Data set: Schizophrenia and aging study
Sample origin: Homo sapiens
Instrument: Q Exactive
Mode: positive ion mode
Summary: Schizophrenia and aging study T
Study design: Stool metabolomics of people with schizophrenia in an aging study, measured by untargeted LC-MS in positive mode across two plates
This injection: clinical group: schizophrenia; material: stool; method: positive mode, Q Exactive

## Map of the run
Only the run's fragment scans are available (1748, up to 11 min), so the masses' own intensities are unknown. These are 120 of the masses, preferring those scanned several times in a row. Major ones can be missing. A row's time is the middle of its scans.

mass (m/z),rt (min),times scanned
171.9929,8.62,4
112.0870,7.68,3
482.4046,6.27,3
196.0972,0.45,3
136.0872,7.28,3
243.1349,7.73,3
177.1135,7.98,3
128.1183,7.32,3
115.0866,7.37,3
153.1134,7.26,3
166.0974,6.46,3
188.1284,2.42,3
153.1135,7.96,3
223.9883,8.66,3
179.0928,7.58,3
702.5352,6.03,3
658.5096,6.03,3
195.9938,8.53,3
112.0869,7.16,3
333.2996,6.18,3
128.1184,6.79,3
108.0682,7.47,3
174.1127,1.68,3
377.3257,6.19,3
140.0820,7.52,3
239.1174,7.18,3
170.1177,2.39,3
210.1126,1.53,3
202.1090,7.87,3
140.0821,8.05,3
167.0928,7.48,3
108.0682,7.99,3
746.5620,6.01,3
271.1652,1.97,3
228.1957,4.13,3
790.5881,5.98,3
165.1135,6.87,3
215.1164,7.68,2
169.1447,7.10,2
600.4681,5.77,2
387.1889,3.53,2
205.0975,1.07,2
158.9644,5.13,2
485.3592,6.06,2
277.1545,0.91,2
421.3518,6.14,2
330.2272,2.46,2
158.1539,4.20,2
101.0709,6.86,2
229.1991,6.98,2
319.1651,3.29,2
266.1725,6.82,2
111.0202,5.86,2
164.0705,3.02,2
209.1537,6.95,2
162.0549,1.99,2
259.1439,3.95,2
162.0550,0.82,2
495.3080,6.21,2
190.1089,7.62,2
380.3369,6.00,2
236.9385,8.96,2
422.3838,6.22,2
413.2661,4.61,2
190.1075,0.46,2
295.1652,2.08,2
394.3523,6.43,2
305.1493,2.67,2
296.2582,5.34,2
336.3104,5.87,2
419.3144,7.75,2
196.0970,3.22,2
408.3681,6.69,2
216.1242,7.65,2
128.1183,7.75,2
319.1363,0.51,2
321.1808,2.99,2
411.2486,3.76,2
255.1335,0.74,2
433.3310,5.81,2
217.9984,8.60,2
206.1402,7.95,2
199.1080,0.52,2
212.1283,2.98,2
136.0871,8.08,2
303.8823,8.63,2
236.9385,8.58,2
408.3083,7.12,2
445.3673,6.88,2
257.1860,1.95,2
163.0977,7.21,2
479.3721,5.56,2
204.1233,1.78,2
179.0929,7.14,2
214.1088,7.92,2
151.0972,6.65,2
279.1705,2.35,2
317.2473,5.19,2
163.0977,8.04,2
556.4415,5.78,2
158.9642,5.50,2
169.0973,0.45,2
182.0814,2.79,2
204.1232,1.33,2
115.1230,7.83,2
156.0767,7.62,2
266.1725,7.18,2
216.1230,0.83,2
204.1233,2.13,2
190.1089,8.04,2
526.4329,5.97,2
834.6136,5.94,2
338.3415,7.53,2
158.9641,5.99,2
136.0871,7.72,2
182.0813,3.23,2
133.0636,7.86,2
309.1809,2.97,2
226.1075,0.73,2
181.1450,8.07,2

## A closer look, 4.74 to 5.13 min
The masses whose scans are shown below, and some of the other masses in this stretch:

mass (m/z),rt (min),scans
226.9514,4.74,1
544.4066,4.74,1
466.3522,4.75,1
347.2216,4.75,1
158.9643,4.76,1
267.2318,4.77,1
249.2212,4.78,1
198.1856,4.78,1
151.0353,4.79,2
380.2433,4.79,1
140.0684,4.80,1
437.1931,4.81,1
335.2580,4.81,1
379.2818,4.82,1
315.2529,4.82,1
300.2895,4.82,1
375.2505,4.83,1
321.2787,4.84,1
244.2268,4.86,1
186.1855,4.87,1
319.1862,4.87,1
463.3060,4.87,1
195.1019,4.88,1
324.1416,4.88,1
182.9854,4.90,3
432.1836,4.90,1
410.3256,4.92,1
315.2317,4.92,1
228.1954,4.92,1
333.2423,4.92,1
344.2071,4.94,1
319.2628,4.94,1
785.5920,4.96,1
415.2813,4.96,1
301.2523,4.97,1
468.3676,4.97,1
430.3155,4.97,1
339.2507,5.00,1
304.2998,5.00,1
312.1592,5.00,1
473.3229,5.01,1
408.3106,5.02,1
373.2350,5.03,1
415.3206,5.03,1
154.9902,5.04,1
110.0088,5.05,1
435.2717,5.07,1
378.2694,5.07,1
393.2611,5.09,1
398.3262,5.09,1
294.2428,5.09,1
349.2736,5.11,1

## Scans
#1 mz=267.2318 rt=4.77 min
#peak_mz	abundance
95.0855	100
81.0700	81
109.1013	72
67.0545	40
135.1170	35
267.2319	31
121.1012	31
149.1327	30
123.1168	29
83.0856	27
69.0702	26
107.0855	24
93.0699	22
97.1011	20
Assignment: The ion is C17H31O2+. Estimated probability 1.00.
Peaks: m/z 267.2319 C17H31O2+ precursor; m/z 149.1327 C11H17+; m/z 135.1170 C10H15+; m/z 123.1168 C9H15+; m/z 121.1012 C9H13+; m/z 109.1013 C8H13+; m/z 107.0855 C8H11+; m/z 97.1011 C7H13+; m/z 95.0855 C7H11+; m/z 93.0699 C7H9+; m/z 83.0856 C6H11+; m/z 81.0700 C6H9+; m/z 69.0702 C5H9+; m/z 67.0545 C5H7+

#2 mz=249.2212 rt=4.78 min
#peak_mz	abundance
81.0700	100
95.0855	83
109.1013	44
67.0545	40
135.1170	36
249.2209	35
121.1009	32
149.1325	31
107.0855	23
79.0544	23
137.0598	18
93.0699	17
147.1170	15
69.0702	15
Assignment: The ion is C17H29O+. Estimated probability 1.00.
Peaks: m/z 249.2209 C17H29O+ precursor; m/z 149.1325 C11H17+; m/z 147.1170 C11H15+; m/z 135.1170 C10H15+; m/z 121.1009 C9H13+; m/z 109.1013 C8H13+; m/z 107.0855 C8H11+; m/z 95.0855 C7H11+; m/z 93.0699 C7H9+; m/z 81.0700 C6H9+; m/z 79.0544 C6H7+; m/z 69.0702 C5H9+; m/z 67.0545 C5H7+

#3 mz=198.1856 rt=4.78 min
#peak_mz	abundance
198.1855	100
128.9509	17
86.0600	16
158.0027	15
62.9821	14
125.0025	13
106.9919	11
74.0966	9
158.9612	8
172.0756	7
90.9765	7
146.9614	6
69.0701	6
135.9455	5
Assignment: The ion is C12H24NO+. This scan alone may not settle the call.

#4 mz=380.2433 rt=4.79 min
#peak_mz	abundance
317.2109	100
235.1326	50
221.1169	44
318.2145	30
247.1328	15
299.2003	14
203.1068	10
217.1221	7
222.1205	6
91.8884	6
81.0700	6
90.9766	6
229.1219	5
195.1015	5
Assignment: Likely formula C21H30O5 ([M+NH4]+, ion C21H34NO5+). Estimated probability 0.97.
Peaks: m/z 317.2109 C20H29O3+ (loss of CH5NO2); m/z 299.2003 C20H27O2+; m/z 247.1328 C15H19O3+; m/z 235.1326 C14H19O3+; m/z 221.1169 C13H17O3+; m/z 217.1221 C14H17O2+; m/z 203.1068 C13H15O2+; m/z 195.1015 C11H15O3+; m/z 81.0700 C6H9+

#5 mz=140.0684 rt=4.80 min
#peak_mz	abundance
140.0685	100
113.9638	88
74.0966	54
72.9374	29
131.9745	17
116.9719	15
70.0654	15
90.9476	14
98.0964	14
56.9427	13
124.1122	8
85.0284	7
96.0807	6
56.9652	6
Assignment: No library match. No confident formula. By mass alone: 70.0654 C4H8N+.

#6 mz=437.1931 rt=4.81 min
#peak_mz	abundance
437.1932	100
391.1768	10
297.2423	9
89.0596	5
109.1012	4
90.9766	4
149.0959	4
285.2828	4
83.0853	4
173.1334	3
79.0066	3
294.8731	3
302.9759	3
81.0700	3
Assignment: Tentative composition C24H30NaO6+. This scan alone may not settle the call.

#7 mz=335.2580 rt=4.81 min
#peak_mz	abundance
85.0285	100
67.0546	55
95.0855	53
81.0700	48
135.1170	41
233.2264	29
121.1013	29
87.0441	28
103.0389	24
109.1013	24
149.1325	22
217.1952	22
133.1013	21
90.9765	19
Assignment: The ion is C21H35O3+. Estimated probability 1.00.
Peaks: m/z 233.2264 C17H29+; m/z 217.1952 C16H25+; m/z 149.1325 C11H17+; m/z 135.1170 C10H15+; m/z 133.1013 C10H13+; m/z 121.1013 C9H13+; m/z 109.1013 C8H13+; m/z 103.0389 C4H7O3+; m/z 95.0855 C7H11+; m/z 87.0441 C4H7O2+; m/z 85.0285 C4H5O2+; m/z 81.0700 C6H9+; m/z 67.0546 C5H7+

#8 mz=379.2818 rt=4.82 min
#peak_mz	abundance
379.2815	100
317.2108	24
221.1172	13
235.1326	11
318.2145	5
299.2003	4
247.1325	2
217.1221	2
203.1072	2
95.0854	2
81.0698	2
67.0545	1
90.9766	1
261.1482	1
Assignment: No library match. No confident formula. By mass alone: 95.0854 C7H11+, 81.0698 C6H9+, 67.0545 C5H7+.

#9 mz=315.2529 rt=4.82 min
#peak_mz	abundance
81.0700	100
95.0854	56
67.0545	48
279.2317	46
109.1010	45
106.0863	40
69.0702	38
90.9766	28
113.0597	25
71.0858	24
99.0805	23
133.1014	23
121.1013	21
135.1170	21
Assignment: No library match. No confident formula. Precursor loses 2 H2O to 279.2317. By mass alone: 113.0597 C6H9O2+, 109.1010 C8H13+, 106.0863 C4H12NO2+, 99.0805 C6H11O+, 95.0854 C7H11+, 81.0700 C6H9+, 71.0858 C5H11+, 69.0702 C5H9+, 67.0545 C5H7+.

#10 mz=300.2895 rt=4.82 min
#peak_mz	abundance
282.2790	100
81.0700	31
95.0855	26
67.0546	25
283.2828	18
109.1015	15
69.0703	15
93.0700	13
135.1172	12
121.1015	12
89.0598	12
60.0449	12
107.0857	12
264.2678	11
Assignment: Likely formula C18H37NO2 ([M+H]+, ion C18H38NO2+). Estimated probability 0.92.
Peaks: m/z 282.2790 C18H36NO+ (loss of H2O); m/z 264.2678 C18H34N+ (loss of 2 H2O); m/z 135.1172 C10H15+; m/z 121.1015 C9H13+; m/z 109.1015 C8H13+; m/z 107.0857 C8H11+; m/z 95.0855 C7H11+; m/z 93.0700 C7H9+; m/z 81.0700 C6H9+; m/z 69.0703 C5H9+; m/z 67.0546 C5H7+; m/z 60.0449 C2H6NO+

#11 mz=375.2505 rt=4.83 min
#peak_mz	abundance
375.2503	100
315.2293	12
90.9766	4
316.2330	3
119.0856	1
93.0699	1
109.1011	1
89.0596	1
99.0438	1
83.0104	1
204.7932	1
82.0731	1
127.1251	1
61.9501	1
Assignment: Likely formula C21H36O4 ([M+Na]+, ion C21H36NaO4+). Estimated probability 0.94.
Peaks: m/z 375.2503 C21H36NaO4+ precursor; m/z 315.2293 C19H32NaO2+ (loss of C2H4O2); m/z 119.0856 C9H11+; m/z 109.1011 C8H13+; m/z 99.0438 C5H7O2+; m/z 93.0699 C7H9+; m/z 83.0104 C2H4NaO2+

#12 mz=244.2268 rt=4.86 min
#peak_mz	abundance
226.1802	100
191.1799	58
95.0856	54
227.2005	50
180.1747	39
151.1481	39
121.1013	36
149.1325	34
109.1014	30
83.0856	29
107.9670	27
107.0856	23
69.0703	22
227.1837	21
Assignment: The ion is C14H30NO2+. Estimated probability 0.97.
Peaks: m/z 227.2005 C14H27O2+ (loss of NH3); m/z 191.1799 C14H23+ (loss of 2 H2O + NH3); m/z 180.1747 C12H22N+; m/z 151.1481 C11H19+; m/z 149.1325 C11H17+; m/z 121.1013 C9H13+; m/z 109.1014 C8H13+; m/z 107.0856 C8H11+; m/z 95.0856 C7H11+; m/z 83.0856 C6H11+; m/z 69.0703 C5H9+

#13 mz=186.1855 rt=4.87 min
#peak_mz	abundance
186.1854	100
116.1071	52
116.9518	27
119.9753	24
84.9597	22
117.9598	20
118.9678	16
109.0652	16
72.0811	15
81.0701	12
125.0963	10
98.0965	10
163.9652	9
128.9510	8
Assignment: Likely formula C11H23NO ([M+H]+, ion C11H24NO+).

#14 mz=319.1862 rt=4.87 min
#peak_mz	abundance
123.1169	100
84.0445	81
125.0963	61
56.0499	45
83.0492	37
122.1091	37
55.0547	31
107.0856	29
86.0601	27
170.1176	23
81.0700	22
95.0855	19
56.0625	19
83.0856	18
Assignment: Likely formula C14H23NO6 ([M+NH4]+, ion C14H27N2O6+). This ion alone may not settle the call. Estimated probability 0.90.
Peaks: m/z 170.1176 C9H16NO2+; m/z 125.0963 C8H13O+; m/z 123.1169 C9H15+; m/z 107.0856 C8H11+; m/z 95.0855 C7H11+; m/z 86.0601 C4H8NO+; m/z 84.0445 C4H6NO+; m/z 83.0856 C6H11+; m/z 83.0492 C5H7O+; m/z 81.0700 C6H9+; m/z 56.0499 C3H6N+; m/z 55.0547 C4H7+

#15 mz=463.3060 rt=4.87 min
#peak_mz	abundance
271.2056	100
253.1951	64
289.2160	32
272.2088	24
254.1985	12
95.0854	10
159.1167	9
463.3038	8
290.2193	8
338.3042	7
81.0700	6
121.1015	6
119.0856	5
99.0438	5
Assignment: Likely formula C27H42O6 ([M+H]+, ion C27H43O6+). Estimated probability 0.93.
Peaks: m/z 463.3038 C27H43O6+ precursor; m/z 289.2160 C19H29O2+; m/z 271.2056 C19H27O+; m/z 253.1951 C19H25+; m/z 159.1167 C12H15+; m/z 121.1015 C9H13+; m/z 119.0856 C9H11+; m/z 99.0438 C5H7O2+; m/z 95.0854 C7H11+; m/z 81.0700 C6H9+

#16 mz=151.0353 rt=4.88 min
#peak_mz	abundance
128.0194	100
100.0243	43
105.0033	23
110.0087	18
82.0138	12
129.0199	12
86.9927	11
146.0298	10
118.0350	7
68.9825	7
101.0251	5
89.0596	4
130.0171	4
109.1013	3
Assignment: Probably not a sample metabolite as such: magnesium adduct ion, MgC5H7N2O2+. Estimated probability 0.79.

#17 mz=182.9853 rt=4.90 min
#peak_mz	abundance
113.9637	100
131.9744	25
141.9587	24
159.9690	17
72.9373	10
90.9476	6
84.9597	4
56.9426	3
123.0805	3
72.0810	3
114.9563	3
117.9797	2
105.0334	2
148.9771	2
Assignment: Likely inorganic or metal-containing ion. Estimated probability 0.80.

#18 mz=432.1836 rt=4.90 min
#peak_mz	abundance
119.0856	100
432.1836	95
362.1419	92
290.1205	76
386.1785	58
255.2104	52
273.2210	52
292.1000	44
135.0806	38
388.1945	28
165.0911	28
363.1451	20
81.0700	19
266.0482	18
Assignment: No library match. Tentative formulas, best first: C23H30NO5S+, score 0.89. The first would be C23H29NO5S as [M+H]+. Under C23H30NO5S+: fragments: 388.1945 C22H30NO3S+, 386.1785 C22H28NO3S+, 362.1419 C19H24NO4S+, 292.1000 C15H18NO3S+, 290.1205 C16H20NO2S+, 266.0482 C12H12NO4S+, 255.2104 C19H27+, 165.0911 C10H13O2+, 135.0806 C9H11O+, 119.0856 C9H11+, 81.0700 C6H9+. Precursor loses CO2 to 388.1945, CH2O2 to 386.1785.

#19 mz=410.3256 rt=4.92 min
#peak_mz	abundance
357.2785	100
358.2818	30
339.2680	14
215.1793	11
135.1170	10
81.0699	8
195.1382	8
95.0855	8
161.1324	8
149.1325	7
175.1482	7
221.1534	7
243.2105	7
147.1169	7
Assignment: Level 2: Deoxycholic acid | C24H40O4 | [M+NH4]+ | CC(CCC(=O)O)C1CCC2C3CCC4CC(O)CCC4(C)C3CC(O)C12C The isomer ChenoDeoxyCholic acid (CC(CCC(=O)O)C1CCC2C3C(O)CC4CC(O)CCC4(C)C3CCC12C) fits about as well.
Peaks: m/z 357.2785 C24H37O2+ (loss of 2 H2O + NH3); m/z 339.2680 C24H35O+; m/z 221.1534 C14H21O2+; m/z 215.1793 C16H23+; m/z 195.1382 C12H19O2+; m/z 175.1482 C13H19+; m/z 161.1324 C12H17+; m/z 149.1325 C11H17+; m/z 147.1169 C11H15+; m/z 135.1170 C10H15+; m/z 95.0855 C7H11+; m/z 81.0699 C6H9+

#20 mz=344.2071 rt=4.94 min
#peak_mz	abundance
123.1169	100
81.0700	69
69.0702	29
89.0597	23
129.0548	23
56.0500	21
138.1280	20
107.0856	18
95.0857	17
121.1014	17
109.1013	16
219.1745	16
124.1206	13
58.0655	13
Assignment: Likely formula C17H29NO6 ([M+H]+, ion C17H30NO6+). Estimated probability 0.84.
Peaks: m/z 219.1745 C15H23O+; m/z 138.1280 C9H16N+; m/z 129.0548 C6H9O3+; m/z 123.1169 C9H15+; m/z 121.1014 C9H13+; m/z 109.1013 C8H13+; m/z 107.0856 C8H11+; m/z 95.0857 C7H11+; m/z 89.0597 C4H9O2+; m/z 81.0700 C6H9+; m/z 69.0702 C5H9+; m/z 58.0655 C3H8N+; m/z 56.0500 C3H6N+

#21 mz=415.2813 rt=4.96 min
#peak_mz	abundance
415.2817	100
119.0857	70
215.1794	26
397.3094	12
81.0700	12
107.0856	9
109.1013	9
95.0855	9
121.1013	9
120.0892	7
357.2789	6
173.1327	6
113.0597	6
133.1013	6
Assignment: Appears at about the same time as scan 19, and together they fit one molecule, C24H40O4, as [M+NH4]+ there and [M+Na]+ here. That would make the ion C24H40NaO4+.
Chance of each structure for C24H40O4 [M+Na]+: Deoxycholic acid, CC(CCC(=O)O)C1CCC2C3CCC4CC(O)CCC4(C)C3CC(O)C12C: 10%; ChenoDeoxyCholic acid, CC(CCC(=O)O)C1CCC2C3C(O)CC4CC(O)CCC4(C)C3CCC12C: 10%; Hyodeoxycholic acid, CC(CCC(=O)O)C1CCC2C3CC(O)C4CC(O)CCC4(C)C3CCC12C: 5%; CC(CCC(=O)O)C1CCC2C3CCC4CC(O)CCC4(C)C3C(O)CC12C: 4%; Isodeoxycholic acid, CC(CCC(=O)O)C1CCC2C3C(O)CC4CCCCC4(C)C3CC(O)C12C: 3%; other: 68%
Peaks: m/z 415.2817 C24H40NaO4+ precursor; m/z 357.2789 C24H37O2+; m/z 215.1794 C16H23+; m/z 173.1327 C13H17+; m/z 133.1013 C10H13+; m/z 121.1013 C9H13+; m/z 119.0857 C9H11+; m/z 113.0597 C6H9O2+; m/z 109.1013 C8H13+; m/z 107.0856 C8H11+; m/z 95.0855 C7H11+; m/z 81.0700 C6H9+

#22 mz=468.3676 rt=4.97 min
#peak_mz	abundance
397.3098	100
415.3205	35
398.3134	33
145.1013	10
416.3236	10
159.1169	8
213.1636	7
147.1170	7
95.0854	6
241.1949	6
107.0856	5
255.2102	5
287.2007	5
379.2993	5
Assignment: C27H46O5, seen as [M+NH4]+. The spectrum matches trihydroxycholestanoic acid, CC(CCCC(C)C1CCC2C3C(O)CC4CC(O)CCC4(C)C3CC(O)C12C)C(=O)O (MSI level 2).
Peaks: m/z 415.3205 C27H43O3+ (loss of 2 H2O + NH3); m/z 397.3098 C27H41O2+; m/z 379.2993 C27H39O+; m/z 255.2102 C19H27+; m/z 241.1949 C18H25+; m/z 213.1636 C16H21+; m/z 159.1169 C12H15+; m/z 147.1170 C11H15+; m/z 145.1013 C11H13+; m/z 107.0856 C8H11+; m/z 95.0854 C7H11+

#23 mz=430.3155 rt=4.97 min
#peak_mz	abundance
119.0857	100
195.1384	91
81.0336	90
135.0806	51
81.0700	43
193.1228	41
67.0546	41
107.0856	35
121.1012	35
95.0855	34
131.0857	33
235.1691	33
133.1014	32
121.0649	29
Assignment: Tentative composition C23H44NO6+. Estimated probability 0.63.
Peaks: m/z 235.1691 C15H23O2+; m/z 195.1384 C12H19O2+; m/z 193.1228 C12H17O2+; m/z 135.0806 C9H11O+; m/z 133.1014 C10H13+; m/z 131.0857 C10H11+; m/z 121.1012 C9H13+; m/z 121.0649 C8H9O+; m/z 119.0857 C9H11+; m/z 107.0856 C8H11+; m/z 95.0855 C7H11+; m/z 81.0700 C6H9+; m/z 81.0336 C5H5O+; m/z 67.0546 C5H7+

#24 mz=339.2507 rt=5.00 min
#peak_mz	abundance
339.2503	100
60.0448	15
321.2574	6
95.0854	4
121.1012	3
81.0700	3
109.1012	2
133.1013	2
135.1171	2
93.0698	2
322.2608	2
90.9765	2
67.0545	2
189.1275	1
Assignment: The ion is C18H36NaO4+.

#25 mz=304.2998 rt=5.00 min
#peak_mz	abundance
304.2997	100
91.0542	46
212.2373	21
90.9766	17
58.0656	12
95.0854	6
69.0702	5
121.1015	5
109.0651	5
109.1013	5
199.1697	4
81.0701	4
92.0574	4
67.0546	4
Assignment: Likely Benzododecinium, CCCCCCCCCCCC[N+](C)(C)Cc1ccccc1 or a close isomer (C21H38N, [M]+). Estimated probability 0.85.
Peaks: m/z 304.2997 C21H38N+ precursor; m/z 212.2373 C14H30N+ (loss of C7H8); m/z 121.1015 C9H13+; m/z 109.1013 C8H13+; m/z 95.0854 C7H11+; m/z 91.0542 C7H7+; m/z 81.0701 C6H9+; m/z 69.0702 C5H9+; m/z 67.0546 C5H7+; m/z 58.0656 C3H8N+

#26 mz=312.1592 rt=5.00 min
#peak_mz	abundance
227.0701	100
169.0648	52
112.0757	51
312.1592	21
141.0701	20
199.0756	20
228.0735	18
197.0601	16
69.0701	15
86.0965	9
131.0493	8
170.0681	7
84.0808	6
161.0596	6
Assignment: Likely Piperettine, O=C(C=CC=CC=Cc1ccc2c(c1)OCO2)N1CCCCC1 (C19H21NO3, [M+H]+). Estimated probability 0.72.
Chance of each structure for C19H21NO3 [M+H]+: Piperettine, O=C(C=CC=CC=Cc1ccc2c(c1)OCO2)N1CCCCC1: 72%; other: 28%
Peaks: m/z 312.1592 C19H22NO3+ precursor; m/z 227.0701 C14H11O3+ from *C(=O)C=CC=CC=Cc1ccc2c(c1)OCO2; m/z 199.0756 C13H11O2+ from *C=CC=CC=Cc1ccc2c(c1)OCO2; m/z 197.0601 C13H9O2+; m/z 169.0648 C12H9O+; m/z 161.0596 C10H9O2+; m/z 141.0701 C11H9+; m/z 131.0493 C9H7O+; m/z 112.0757 C6H10NO+ from *C(=O)N1CCCCC1; m/z 86.0965 C5H12N+ from *N1CCCCC1; m/z 84.0808 C5H10N+ tetrahydropyridinium (piperidine type); m/z 69.0701 C5H9+

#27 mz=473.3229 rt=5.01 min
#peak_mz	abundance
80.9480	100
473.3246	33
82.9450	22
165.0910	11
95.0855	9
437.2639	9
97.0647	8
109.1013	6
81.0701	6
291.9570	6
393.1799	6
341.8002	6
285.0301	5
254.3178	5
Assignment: Elutes with scan 22, and together they fit one molecule, C27H46O5, as [M+NH4]+ there and [M+Na]+ here. That would make the ion C27H46NaO5+.

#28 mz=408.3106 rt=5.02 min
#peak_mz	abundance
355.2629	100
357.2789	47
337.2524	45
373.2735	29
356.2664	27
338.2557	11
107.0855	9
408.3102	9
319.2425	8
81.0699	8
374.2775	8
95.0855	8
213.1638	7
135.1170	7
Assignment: Tentatively 7alpha-hydroxy-3-oxo-5beta-cholan-24-oate, CC(CCC(=O)O)C1CCC2C3C(O)CC4CC(=O)CCC4(C)C3CCC12C or a related isomer (C24H38O4, [M+NH4]+). Estimated probability 0.69.
Chance of each structure for C24H38O4 [M+NH4]+: 7alpha-hydroxy-3-oxo-5beta-cholan-24-oate, CC(CCC(=O)O)C1CCC2C3C(O)CC4CC(=O)CCC4(C)C3CCC12C: 41%; 12alpha-hydroxy-3-oxo-5beta-cholan-24-oate, CC(CCC(=O)O)C1CCC2C3CCC4CC(=O)CCC4(C)C3CC(O)C12C: 24%; 3beta-Hydroxy-11-oxo-5beta-cholan-24-oic Acid, CC(CCC(=O)O)C1CCC2C3CCC4CC(O)CCC4(C)C3C(=O)CC12C: 6%; CC(CCC(=O)O)C1CCC2C3CC(=O)C4CC(O)CCC4(C)C3CCC12C: 5%; other: 24%
Peaks: m/z 408.3102 C24H42NO4+ precursor; m/z 373.2735 C24H37O3+ (loss of H2O + NH3); m/z 355.2629 C24H35O2+ (loss of 2 H2O + NH3); m/z 337.2524 C24H33O+; m/z 319.2425 C24H31+; m/z 213.1638 C16H21+; m/z 135.1170 C10H15+; m/z 107.0855 C8H11+; m/z 95.0855 C7H11+; m/z 81.0699 C6H9+

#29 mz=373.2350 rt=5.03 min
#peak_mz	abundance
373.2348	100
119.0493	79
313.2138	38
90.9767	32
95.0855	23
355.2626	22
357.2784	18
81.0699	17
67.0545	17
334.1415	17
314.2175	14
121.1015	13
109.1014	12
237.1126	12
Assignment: Tentative composition C21H34NaO4+. This ion alone may not settle the call. Estimated probability 0.53.
Peaks: m/z 373.2348 C21H34NaO4+ precursor; m/z 313.2138 C19H30NaO2+ (loss of C2H4O2); m/z 237.1126 C13H17O4+; m/z 121.1015 C9H13+; m/z 119.0493 C8H7O+; m/z 109.1014 C8H13+; m/z 95.0855 C7H11+; m/z 81.0699 C6H9+; m/z 67.0545 C5H7+

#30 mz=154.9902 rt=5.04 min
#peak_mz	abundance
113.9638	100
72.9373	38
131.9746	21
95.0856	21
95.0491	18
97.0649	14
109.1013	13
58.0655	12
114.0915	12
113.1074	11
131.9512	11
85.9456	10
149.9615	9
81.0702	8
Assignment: Probably not a sample metabolite as such: iron adduct ion, FeC4H7N2O+. Estimated probability 0.96.

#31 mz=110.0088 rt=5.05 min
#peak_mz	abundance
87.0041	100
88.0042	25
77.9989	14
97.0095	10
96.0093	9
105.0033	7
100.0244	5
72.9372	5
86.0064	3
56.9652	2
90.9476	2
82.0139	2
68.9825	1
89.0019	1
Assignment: Probably not a sample metabolite as such: magnesium adduct ion, MgC3H4NO2+. Estimated probability 0.94.

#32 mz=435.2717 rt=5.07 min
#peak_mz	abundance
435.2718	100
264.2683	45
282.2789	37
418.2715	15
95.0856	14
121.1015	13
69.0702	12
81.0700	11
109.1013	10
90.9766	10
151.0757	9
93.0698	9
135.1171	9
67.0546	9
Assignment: Tentative composition C23H40NaO6+. This scan alone may not settle the call.

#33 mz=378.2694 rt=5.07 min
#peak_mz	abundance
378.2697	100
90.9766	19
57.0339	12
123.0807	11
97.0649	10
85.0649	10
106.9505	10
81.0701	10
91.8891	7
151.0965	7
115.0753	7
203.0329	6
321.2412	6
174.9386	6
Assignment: Tentative composition C21H38NaO4+. The selected precursor is its M+1 isotope peak. Estimated probability 0.61.

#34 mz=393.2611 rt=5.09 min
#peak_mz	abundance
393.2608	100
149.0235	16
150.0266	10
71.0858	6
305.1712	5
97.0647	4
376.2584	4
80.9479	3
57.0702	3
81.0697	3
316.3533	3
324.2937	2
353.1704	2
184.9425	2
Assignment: The ion is C21H38NaO5+. This ion alone may not settle the call.

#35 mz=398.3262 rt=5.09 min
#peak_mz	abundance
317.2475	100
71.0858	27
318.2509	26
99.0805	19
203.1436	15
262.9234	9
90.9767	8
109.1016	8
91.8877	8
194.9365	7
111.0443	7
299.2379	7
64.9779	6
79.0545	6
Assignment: Likely formula C23H40O4 ([M+NH4]+, ion C23H44NO4+). Estimated probability 0.83.
Peaks: m/z 317.2475 C21H33O2+; m/z 299.2379 C21H31O+; m/z 203.1436 C14H19O+; m/z 111.0443 C6H7O2+; m/z 109.1016 C8H13+; m/z 99.0805 C6H11O+; m/z 79.0545 C6H7+; m/z 71.0858 C5H11+

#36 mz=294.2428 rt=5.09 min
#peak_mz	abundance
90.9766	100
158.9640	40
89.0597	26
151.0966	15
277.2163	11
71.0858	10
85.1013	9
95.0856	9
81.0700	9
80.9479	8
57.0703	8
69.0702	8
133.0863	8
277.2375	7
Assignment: The ion is C18H32NO2+. Much of the strong signal is not assigned to this ion.

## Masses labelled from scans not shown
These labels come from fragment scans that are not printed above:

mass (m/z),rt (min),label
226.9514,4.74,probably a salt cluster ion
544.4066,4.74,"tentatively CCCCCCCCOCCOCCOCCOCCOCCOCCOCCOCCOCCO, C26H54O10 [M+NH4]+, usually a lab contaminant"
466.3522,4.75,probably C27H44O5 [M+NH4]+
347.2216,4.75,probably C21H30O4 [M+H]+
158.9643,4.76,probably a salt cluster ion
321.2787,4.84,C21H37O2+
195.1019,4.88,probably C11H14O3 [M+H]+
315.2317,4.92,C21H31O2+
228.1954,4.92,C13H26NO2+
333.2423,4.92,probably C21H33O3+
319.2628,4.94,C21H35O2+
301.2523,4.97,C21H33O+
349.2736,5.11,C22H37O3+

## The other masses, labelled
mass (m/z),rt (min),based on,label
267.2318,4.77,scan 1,C17H31O2+
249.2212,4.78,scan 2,C17H29O+
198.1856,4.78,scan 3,probably C12H24NO+
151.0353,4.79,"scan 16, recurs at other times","probably a magnesium adduct ion (perhaps background, or a peak's tail)"
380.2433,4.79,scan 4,probably C21H30O5 [M+NH4]+
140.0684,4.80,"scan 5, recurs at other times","no label (perhaps background, or a peak's tail)"
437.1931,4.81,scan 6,tentatively C24H30NaO6+
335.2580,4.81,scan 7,C21H35O3+
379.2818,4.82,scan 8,no label
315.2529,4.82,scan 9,no label
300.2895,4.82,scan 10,probably C18H37NO2 [M+H]+
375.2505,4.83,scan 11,probably C21H36O4 [M+Na]+
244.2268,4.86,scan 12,C14H30NO2+
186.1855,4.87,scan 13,probably C11H23NO [M+H]+
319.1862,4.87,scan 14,probably C14H23NO6 [M+NH4]+
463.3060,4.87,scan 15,probably C27H42O6 [M+H]+
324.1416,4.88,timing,probably [M+Na]+ of the molecule that gives 319.1862 (C14H23NO6)
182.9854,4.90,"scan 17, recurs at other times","probably an inorganic or metal-containing ion (perhaps background, or a peak's tail)"
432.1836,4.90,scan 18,no label
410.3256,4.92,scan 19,"putatively Deoxycholic acid or an isomer, C24H40O4 [M+NH4]+"
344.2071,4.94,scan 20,probably C17H29NO6 [M+H]+
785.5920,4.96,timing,probably [2M+H]+ of the molecule that gives 410.3256 (putatively Deoxycholic acid or an isomer)
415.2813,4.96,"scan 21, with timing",probably [M+Na]+ of the molecule that gives 410.3256 (putatively Deoxycholic acid or an isomer)
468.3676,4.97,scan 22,"putatively trihydroxycholestanoic acid, C27H46O5 [M+NH4]+"
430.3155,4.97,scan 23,tentatively C23H44NO6+
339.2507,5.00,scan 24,probably C18H36NaO4+
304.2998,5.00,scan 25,"likely Benzododecinium or an isomer, C21H38N [M]+, usually a lab contaminant"
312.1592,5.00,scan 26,"likely Piperettine, C19H21NO3 [M+H]+"
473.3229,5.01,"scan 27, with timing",probably [M+Na]+ of the molecule that gives 468.3676 (putatively trihydroxycholestanoic acid)
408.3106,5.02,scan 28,"tentatively 7alpha-hydroxy-3-oxo-5beta-cholan-24-oate or an isomer, C24H38O4 [M+NH4]+"
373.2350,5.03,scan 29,tentatively C21H34NaO4+
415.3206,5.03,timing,probably [M+H-2H2O]+ of the molecule that gives 468.3676 (putatively trihydroxycholestanoic acid)
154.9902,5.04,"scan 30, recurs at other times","probably an iron adduct ion (perhaps background, or a peak's tail)"
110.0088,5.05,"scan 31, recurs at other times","probably a magnesium adduct ion (perhaps background, or a peak's tail)"
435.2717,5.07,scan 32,tentatively C23H40NaO6+
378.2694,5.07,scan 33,perhaps an isotope peak of C21H38NaO4+
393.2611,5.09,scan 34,probably C21H38NaO5+
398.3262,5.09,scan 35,probably C23H40O4 [M+NH4]+
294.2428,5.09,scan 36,probably C18H32NO2+ (the spectrum may be mixed)

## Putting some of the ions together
- At 4.87 min, 2 masses probably come from one molecule, C14H23NO6: 319.1862 [M+NH4]+ and 324.1416 [M+Na]+.
- At 4.92 min, 3 masses probably come from one molecule, putatively Deoxycholic acid or an isomer (C24H40O4): 410.3256 [M+NH4]+, 415.2813 [M+Na]+ and 785.5920 [2M+H]+.
- At 4.97 min, 3 masses probably come from one molecule, putatively trihydroxycholestanoic acid (C27H46O5): 468.3676 [M+NH4]+, 473.3229 [M+Na]+ and 415.3206 [M+H-2H2O]+.